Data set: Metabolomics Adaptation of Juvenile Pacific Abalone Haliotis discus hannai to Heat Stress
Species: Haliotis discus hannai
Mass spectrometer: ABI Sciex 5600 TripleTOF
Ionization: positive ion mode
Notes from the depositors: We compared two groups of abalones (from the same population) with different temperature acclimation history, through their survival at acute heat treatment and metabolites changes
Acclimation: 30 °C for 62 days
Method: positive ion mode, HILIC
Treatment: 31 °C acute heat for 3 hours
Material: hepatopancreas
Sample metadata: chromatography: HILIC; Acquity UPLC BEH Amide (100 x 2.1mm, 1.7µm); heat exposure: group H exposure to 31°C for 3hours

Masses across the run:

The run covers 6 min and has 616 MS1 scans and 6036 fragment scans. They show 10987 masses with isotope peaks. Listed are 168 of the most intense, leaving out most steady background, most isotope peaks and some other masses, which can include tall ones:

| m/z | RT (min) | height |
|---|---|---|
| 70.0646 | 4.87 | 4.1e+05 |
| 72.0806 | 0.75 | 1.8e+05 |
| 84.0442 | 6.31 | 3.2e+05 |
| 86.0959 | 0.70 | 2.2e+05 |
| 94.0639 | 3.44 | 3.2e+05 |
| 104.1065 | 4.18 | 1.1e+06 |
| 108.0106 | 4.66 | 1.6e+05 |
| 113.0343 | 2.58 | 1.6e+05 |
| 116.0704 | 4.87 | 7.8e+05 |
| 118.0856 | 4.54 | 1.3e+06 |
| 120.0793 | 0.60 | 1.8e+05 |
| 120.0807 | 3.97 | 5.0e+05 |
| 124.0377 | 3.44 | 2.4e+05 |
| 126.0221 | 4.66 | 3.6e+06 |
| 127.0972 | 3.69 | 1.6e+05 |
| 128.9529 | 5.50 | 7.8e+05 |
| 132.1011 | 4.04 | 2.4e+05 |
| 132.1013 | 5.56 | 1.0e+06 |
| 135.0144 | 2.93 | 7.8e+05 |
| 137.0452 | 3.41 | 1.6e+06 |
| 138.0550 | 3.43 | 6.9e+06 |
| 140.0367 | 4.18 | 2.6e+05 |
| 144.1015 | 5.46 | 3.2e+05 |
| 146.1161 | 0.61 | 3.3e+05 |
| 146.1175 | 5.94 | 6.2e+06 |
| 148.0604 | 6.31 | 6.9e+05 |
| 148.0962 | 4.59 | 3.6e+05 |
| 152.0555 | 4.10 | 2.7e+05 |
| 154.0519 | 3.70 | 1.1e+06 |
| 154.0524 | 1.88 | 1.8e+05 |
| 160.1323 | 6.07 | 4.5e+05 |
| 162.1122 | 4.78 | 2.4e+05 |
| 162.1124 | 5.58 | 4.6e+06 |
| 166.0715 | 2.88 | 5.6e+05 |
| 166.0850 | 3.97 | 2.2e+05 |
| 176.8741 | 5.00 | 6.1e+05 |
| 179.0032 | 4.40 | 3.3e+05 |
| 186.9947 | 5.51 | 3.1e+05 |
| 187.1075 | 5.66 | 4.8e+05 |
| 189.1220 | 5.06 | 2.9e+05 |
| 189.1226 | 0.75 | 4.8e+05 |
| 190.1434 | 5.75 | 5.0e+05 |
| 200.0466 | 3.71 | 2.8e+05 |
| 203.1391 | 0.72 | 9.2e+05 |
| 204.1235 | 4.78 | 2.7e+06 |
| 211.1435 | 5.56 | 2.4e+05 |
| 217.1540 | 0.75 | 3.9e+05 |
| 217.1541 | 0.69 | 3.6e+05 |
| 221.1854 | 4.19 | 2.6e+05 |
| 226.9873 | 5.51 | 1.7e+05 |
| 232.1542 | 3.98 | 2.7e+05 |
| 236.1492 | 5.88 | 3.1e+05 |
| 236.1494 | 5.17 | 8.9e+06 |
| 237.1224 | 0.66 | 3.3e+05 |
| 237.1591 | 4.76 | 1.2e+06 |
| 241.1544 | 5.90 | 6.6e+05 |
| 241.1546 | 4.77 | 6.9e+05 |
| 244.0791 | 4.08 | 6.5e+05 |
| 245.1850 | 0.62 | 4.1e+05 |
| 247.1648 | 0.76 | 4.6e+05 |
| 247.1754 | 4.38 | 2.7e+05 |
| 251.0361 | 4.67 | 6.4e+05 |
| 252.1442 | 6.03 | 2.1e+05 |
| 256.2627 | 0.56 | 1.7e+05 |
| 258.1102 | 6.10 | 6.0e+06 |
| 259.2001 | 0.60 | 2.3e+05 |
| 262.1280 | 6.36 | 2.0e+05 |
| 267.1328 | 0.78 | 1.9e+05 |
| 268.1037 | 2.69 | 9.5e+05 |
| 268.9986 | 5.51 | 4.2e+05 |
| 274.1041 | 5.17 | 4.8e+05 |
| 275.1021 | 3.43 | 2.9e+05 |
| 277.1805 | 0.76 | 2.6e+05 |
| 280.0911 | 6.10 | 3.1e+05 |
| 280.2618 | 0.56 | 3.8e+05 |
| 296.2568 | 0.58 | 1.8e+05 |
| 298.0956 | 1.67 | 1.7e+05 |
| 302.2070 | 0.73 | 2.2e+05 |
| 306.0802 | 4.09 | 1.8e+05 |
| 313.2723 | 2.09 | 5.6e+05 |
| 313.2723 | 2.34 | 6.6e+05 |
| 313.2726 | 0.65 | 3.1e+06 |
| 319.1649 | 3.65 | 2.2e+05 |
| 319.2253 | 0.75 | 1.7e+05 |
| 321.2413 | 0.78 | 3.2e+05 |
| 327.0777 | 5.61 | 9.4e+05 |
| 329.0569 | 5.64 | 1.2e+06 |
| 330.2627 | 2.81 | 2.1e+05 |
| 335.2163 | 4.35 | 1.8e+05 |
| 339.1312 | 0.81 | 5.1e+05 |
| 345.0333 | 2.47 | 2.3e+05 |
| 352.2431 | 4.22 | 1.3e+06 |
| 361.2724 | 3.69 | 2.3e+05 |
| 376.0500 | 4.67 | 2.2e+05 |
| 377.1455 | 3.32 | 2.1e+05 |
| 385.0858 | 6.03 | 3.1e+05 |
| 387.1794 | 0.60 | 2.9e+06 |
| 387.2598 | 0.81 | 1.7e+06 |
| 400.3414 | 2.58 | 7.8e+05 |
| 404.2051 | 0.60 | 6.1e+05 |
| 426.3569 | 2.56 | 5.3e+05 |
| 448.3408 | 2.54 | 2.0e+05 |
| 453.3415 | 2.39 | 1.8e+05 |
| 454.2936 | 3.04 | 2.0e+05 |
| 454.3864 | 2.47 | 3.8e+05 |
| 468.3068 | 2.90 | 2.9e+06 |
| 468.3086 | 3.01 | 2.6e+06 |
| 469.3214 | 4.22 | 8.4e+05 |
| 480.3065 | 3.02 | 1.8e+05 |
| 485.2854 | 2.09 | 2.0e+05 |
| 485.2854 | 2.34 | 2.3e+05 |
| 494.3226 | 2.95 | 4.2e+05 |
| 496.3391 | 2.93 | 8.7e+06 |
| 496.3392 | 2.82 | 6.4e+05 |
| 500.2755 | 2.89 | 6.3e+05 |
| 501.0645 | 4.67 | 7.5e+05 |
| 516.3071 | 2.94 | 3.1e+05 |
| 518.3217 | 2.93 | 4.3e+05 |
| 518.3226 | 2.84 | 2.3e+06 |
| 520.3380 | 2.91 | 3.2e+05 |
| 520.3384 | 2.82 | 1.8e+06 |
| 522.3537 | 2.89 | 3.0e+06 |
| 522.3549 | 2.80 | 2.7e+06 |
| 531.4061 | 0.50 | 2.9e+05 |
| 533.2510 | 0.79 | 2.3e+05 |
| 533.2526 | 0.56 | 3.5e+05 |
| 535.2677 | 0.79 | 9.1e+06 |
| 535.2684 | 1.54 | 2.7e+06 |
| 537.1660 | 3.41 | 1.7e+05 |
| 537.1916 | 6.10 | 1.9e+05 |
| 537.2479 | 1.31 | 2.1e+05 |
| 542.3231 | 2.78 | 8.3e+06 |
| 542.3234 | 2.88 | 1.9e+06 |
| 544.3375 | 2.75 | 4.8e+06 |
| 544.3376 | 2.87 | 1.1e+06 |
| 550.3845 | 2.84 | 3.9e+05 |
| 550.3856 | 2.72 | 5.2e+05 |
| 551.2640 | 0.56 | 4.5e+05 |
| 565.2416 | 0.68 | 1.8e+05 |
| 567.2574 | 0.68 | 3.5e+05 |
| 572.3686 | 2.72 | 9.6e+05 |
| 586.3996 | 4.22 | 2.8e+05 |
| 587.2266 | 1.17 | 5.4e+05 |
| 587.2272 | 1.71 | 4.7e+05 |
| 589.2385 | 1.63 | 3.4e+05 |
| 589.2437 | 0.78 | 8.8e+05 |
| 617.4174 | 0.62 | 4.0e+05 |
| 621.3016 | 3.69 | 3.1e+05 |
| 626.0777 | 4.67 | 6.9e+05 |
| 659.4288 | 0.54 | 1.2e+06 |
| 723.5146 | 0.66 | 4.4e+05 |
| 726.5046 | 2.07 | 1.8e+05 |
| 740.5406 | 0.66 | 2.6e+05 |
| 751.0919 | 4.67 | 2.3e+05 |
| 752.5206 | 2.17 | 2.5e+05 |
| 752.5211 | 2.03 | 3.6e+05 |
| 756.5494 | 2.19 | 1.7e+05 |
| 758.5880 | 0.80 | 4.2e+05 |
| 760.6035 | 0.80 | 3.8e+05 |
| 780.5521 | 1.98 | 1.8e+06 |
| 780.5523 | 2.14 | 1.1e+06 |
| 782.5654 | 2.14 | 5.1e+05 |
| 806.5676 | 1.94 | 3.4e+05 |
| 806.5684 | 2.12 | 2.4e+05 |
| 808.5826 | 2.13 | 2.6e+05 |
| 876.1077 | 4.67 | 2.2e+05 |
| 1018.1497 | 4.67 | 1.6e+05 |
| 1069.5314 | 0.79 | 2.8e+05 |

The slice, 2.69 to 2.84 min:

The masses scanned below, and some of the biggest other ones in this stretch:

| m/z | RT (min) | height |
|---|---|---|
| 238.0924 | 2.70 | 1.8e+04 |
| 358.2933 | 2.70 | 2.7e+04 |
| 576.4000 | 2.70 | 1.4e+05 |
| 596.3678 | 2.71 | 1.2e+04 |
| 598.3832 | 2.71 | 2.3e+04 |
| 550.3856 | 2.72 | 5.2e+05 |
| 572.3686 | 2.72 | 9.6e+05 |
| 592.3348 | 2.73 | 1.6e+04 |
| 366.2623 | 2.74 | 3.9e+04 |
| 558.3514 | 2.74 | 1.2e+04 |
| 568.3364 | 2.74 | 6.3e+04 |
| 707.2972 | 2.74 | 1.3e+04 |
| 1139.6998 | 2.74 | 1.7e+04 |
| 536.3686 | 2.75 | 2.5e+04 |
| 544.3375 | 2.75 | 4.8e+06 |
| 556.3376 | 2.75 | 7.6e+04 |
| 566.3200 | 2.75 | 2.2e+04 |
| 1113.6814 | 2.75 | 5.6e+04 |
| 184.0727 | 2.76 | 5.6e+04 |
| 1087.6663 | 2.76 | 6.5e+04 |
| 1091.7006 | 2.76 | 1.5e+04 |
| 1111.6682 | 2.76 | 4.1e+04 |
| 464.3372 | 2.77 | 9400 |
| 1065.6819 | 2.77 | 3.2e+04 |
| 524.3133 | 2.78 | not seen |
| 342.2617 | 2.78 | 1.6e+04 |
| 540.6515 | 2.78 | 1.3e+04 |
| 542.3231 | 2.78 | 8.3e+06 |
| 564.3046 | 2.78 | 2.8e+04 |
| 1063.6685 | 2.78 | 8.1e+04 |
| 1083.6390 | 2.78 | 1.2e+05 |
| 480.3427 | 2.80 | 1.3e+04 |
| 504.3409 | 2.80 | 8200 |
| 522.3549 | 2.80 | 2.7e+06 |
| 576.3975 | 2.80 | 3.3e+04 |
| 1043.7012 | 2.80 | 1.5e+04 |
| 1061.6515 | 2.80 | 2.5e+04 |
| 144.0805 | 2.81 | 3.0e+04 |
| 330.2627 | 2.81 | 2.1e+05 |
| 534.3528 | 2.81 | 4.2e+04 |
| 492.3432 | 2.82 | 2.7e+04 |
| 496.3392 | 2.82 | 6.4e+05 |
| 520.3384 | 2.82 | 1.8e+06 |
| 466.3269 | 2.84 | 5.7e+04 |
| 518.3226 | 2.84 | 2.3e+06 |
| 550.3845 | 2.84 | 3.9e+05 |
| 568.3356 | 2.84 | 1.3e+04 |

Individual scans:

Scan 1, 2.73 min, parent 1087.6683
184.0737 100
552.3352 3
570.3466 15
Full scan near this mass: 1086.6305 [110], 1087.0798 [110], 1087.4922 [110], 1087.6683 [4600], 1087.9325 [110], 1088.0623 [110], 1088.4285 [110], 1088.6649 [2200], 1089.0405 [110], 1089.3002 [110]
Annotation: Likely the lipid LPC 20:4 (C28H50NO7P, [2M+H]+). This ion alone may not settle the call.
Annotated peaks: 184.0737 C5H15NO4P+

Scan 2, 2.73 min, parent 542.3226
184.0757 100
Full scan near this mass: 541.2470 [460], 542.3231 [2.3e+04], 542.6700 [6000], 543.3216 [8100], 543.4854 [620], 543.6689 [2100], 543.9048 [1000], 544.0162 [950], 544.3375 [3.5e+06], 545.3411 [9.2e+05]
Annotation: A weak lead: LPC 20:5 or its isomer PC O-20:5, C28H48NO7P, [M+H]+. This ion alone may not settle the call.

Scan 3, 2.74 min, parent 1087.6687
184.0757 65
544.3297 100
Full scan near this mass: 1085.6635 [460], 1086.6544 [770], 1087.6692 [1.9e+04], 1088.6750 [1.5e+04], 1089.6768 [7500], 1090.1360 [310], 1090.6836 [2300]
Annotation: Composition C56H101N2O14P2+; not identified further. This ion alone may not settle the call.

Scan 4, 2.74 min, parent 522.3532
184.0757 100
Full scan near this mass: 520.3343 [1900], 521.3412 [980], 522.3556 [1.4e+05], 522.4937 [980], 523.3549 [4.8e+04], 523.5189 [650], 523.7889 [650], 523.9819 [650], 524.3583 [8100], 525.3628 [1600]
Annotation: Composition C26H53NO7P+; not identified further. Likely class: Glycerophospholipids.

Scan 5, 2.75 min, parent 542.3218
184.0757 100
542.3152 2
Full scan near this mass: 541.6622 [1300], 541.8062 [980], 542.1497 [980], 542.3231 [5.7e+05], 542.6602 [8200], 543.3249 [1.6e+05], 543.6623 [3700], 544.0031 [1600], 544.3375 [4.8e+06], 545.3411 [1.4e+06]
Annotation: A weak lead: LPC 20:5 or its isomer PC O-20:5, C28H48NO7P, [M+H]+. This ion alone may not settle the call.

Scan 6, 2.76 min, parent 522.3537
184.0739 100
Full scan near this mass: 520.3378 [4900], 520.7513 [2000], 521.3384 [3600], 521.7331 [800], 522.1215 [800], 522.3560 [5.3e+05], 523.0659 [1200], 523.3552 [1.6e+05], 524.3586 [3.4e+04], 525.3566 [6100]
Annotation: Composition C26H53NO7P+; not identified further. Likely class: Glycerophospholipids.
Annotated peaks: 184.0739 C5H15NO4P+

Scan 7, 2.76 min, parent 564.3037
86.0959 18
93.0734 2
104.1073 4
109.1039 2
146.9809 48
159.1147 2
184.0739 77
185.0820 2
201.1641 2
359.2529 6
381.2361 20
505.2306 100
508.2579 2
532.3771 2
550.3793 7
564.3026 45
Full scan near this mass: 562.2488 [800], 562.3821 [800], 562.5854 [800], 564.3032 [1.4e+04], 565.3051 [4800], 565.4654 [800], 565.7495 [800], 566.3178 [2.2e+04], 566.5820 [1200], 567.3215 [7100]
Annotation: Comes out with scan 2, and together they fit one molecule, C28H48NO7P, as [M+H]+ there and [M+Na]+ here. The ion is then C28H48NNaO7P+.

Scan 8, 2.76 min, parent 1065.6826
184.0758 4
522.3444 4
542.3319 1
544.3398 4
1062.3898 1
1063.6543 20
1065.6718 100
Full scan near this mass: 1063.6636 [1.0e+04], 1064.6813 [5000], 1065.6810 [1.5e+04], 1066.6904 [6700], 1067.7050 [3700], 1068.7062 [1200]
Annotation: Appears at about the same time as scan 4, and together they fit one molecule, C26H52NO7P, as [M+H]+ there and [2M+Na]+ here. The ion is then C52H104N2NaO14P2+.

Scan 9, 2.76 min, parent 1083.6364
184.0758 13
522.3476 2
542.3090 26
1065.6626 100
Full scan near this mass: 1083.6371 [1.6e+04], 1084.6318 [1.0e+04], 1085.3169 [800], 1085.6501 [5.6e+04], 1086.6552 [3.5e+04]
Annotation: Elutes with scan 2, and the two masses fit one molecule, C28H48NO7P, as [M+H]+ there and [2M+H]+ here. The ion is then C56H97N2O14P2+.

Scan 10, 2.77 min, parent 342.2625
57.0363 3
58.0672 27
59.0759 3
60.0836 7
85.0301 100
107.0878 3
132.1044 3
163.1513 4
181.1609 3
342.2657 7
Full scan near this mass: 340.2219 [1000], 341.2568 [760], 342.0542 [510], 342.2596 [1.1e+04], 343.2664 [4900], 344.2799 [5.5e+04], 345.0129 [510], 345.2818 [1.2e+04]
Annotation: Composition C19H36NO4+; not identified further. Likely class: Fatty Acyls.
Annotated peaks: 342.2657 C19H36NO4+ (precursor); 85.0301 C4H5O2+; 58.0672 C3H8N+

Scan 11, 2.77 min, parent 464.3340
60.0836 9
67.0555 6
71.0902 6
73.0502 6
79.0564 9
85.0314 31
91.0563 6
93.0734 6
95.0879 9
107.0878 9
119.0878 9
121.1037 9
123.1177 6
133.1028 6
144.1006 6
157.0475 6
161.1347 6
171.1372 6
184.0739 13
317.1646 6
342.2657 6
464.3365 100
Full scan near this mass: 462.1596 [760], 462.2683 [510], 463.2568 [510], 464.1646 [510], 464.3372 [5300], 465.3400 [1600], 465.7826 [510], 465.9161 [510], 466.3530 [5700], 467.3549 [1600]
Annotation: Low-mass fragments fit 161.1347 C12H17+, 133.1028 C10H13+, 121.1037 C9H13+, 107.0878 C8H11+, 79.0564 C6H7+, 67.0555 C5H7+. Formula: undetermined. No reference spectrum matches.

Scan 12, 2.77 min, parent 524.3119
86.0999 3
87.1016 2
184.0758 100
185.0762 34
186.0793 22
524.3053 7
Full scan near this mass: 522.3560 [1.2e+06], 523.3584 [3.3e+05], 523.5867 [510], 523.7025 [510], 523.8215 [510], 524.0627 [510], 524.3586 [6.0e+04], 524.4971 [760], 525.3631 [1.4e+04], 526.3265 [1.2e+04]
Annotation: Tentative composition C28H47NO6P+.

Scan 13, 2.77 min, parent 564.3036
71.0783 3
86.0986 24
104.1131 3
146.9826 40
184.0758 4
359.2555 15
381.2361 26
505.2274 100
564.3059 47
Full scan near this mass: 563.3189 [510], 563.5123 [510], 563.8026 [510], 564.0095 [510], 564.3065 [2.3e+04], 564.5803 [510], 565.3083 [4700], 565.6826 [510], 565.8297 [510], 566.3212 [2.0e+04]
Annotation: Appears at about the same time as scan 2, and the two masses fit one molecule, C28H48NO7P, as [M+H]+ there and [M+Na]+ here. That would make the ion C28H48NNaO7P+.
Annotated peaks: 564.3059 C28H48NNaO7P+ (precursor); 146.9826 C2H5NaO4P+; 86.0986 C5H12N+

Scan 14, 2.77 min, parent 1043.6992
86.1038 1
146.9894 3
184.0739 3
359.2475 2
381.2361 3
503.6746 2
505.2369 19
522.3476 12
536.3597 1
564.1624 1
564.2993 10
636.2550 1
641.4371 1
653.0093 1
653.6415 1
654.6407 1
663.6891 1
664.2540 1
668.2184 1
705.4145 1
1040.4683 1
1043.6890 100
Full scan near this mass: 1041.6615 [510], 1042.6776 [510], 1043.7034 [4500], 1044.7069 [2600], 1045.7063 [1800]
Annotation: Elutes with scan 4, and the two masses fit one molecule, C26H52NO7P, as [M+H]+ there and [2M+H]+ here. The ion is then C52H105N2O14P2+.

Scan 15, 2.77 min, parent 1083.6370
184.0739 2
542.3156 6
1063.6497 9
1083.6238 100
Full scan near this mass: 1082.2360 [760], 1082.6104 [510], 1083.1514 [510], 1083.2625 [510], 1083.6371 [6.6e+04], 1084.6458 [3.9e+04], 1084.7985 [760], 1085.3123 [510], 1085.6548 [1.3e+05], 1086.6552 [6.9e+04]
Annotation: Comes out with scan 2, and the two masses fit one molecule, C28H48NO7P, as [M+H]+ there and [2M+H]+ here. So this ion is probably C56H97N2O14P2+.

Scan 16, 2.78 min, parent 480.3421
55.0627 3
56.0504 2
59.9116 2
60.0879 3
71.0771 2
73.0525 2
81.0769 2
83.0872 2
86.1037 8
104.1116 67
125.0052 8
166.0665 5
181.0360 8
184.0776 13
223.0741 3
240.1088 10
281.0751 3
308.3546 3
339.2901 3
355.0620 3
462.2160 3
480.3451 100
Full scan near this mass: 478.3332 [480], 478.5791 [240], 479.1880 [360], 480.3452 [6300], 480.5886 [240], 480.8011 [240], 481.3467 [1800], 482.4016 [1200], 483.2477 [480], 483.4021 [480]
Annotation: Composition C24H51NO6P+; not identified further.

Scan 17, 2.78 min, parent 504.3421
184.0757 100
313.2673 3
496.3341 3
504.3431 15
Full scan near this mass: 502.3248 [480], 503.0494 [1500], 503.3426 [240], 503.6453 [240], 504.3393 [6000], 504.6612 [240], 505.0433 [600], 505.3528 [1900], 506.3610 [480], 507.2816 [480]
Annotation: Likely formula C26H50NO6P ([M+H]+, ion C26H51NO6P+).

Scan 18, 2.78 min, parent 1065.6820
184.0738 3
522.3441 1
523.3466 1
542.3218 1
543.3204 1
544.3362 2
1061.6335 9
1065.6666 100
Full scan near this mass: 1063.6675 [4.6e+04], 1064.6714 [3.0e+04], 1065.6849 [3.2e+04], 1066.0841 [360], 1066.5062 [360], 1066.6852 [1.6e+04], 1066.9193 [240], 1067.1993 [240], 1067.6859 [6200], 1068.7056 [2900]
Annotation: Elutes with scan 4, and the two masses fit one molecule, C26H52NO7P, as [M+H]+ there and [2M+Na]+ here. That would make the ion C52H104N2NaO14P2+.

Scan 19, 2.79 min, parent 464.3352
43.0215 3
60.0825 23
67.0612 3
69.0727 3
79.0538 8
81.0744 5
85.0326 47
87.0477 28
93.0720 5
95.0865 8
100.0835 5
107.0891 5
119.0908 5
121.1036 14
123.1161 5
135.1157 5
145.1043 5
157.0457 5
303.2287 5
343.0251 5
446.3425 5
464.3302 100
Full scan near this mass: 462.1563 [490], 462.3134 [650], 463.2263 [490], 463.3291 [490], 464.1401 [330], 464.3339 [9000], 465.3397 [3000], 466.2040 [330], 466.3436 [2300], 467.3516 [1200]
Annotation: Low-mass fragments fit 121.1036 C9H13+, 95.0865 C7H11+, 93.0720 C7H9+, 60.0825 C3H10N+. Formula: undetermined. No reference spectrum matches.

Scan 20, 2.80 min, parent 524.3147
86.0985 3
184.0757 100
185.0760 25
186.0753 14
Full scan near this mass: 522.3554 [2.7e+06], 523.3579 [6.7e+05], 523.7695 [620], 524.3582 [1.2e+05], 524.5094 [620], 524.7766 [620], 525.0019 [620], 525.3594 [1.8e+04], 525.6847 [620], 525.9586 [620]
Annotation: Tentative composition C28H47NO6P+.

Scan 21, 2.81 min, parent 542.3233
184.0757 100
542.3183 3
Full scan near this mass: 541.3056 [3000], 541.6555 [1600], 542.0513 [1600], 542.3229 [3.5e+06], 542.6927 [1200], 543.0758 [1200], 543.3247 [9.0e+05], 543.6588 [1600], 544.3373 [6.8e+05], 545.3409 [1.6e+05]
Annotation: Composition C26H50NNaO7P+; not identified further. Likely class: Glycerophospholipids. This ion alone may not settle the call.

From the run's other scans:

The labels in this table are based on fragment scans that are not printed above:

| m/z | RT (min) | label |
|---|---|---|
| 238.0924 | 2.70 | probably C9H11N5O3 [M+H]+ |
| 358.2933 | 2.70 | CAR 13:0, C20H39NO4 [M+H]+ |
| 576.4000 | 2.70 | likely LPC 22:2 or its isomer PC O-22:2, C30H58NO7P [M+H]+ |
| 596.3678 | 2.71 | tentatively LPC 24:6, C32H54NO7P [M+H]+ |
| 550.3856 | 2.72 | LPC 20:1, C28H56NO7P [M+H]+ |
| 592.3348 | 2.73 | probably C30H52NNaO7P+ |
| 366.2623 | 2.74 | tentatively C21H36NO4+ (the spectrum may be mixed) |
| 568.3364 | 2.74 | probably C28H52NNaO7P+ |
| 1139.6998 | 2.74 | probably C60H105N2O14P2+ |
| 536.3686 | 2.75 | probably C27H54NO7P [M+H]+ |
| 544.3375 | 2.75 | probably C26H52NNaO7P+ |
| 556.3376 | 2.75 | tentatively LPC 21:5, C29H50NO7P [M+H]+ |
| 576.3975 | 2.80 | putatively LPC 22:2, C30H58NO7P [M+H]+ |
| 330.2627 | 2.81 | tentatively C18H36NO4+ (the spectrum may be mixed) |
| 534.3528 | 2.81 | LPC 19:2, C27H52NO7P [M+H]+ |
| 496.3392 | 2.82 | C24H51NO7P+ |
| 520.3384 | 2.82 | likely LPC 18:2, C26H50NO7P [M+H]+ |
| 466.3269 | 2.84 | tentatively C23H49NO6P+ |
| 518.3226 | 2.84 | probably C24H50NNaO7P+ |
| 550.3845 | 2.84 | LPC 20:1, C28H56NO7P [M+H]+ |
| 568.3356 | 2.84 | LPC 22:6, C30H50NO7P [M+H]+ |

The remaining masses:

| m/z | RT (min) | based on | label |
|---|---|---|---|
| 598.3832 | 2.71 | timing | probably [M+Na]+ of the molecule that gives 576.4000 (likely LPC 22:2 or its isomer PC O-22:2) |
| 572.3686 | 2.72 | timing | probably [M+Na]+ of the molecule that gives 550.3856 (LPC 20:1) |
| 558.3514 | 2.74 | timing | probably [M+Na]+ of the molecule that gives 536.3686 (C27H54NO7P) |
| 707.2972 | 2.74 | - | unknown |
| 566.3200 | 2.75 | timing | probably [M+2Na-H]+ of the molecule that gives 544.3375 (C26H52NO7P) |
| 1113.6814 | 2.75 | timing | probably [2M+Na]+ of the molecule that gives 568.3364 (C28H52NO7P) |
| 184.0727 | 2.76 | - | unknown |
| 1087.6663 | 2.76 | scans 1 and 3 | likely LPC 20:4, C28H50NO7P [2M+H]+ |
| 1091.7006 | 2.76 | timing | probably [2M+H]+ of the molecule that gives 568.3364 (C28H52NO7P) |
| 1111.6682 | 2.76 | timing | probably [2M+H]+ of the molecule that gives 556.3376 (tentatively LPC 21:5) |
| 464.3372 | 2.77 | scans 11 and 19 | unknown |
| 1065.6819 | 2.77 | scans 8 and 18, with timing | probably [2M+Na]+ of the molecule that gives 522.3549 (C26H52NO7P) |
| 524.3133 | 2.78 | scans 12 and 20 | tentatively C28H47NO6P+ (not in the survey scan, so doubtful) |
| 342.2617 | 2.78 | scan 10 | C19H36NO4+ |
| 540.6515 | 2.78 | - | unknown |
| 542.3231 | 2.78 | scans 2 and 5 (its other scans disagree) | tentatively LPC 20:5 or its isomer PC O-20:5, C28H48NO7P [M+H]+ |
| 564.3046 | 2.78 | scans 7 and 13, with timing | probably [M+Na]+ of the molecule that gives 542.3231 (tentatively LPC 20:5 or its isomer PC O-20:5) |
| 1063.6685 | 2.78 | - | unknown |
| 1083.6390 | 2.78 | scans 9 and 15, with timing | probably [2M+H]+ of the molecule that gives 542.3231 (tentatively LPC 20:5 or its isomer PC O-20:5) |
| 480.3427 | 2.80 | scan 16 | probably C24H51NO6P+ |
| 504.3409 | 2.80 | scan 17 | probably C26H50NO6P [M+H]+ |
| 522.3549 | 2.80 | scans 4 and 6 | C26H53NO7P+, which with 1043.7012 and 1065.6819 fits [M+H]+ of C26H52NO7P |
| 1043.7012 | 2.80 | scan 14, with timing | probably [2M+H]+ of the molecule that gives 522.3549 (C26H52NO7P) |
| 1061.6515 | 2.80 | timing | probably [2M+Na]+ of the molecule that gives 520.3384 (likely LPC 18:2) |
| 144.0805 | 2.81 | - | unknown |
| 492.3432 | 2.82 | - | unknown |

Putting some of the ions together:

- At 2.70 min, 2 masses probably come from one molecule, likely LPC 22:2 or its isomer PC O-22:2 (C30H58NO7P): 576.4000 [M+H]+ and 598.3832 [M+Na]+.
- At 2.72 min, 2 masses probably come from one molecule, LPC 20:1 (C28H56NO7P): 550.3856 [M+H]+ and 572.3686 [M+Na]+.
- At 2.74 min, 3 masses probably come from one molecule, C28H52NO7P: 568.3364 [M+Na]+, 1091.7006 [2M+H]+ and 1113.6814 [2M+Na]+.
- At 2.75 min, 2 masses probably come from one molecule, tentatively LPC 21:5 (C29H50NO7P): 556.3376 [M+H]+ and 1111.6682 [2M+H]+.
- At 2.75 min, 2 masses probably come from one molecule, C27H54NO7P: 536.3686 [M+H]+ and 558.3514 [M+Na]+.
- At 2.75 min, 2 masses probably come from one molecule, C26H52NO7P: 544.3375 [M+Na]+ and 566.3200 [M+2Na-H]+.
- At 2.78 min, 3 masses probably come from one molecule, tentatively LPC 20:5 or its isomer PC O-20:5 (C28H48NO7P): 542.3231 [M+H]+, 564.3046 [M+Na]+ and 1083.6390 [2M+H]+.
- At 2.80 min, 3 masses probably come from one molecule, C26H52NO7P: 522.3549 [M+H]+, 1043.7012 [2M+H]+ and 1065.6819 [2M+Na]+.
- At 2.82 min, 2 masses probably come from one molecule, likely LPC 18:2 (C26H50NO7P): 520.3384 [M+H]+ and 1061.6515 [2M+Na]+.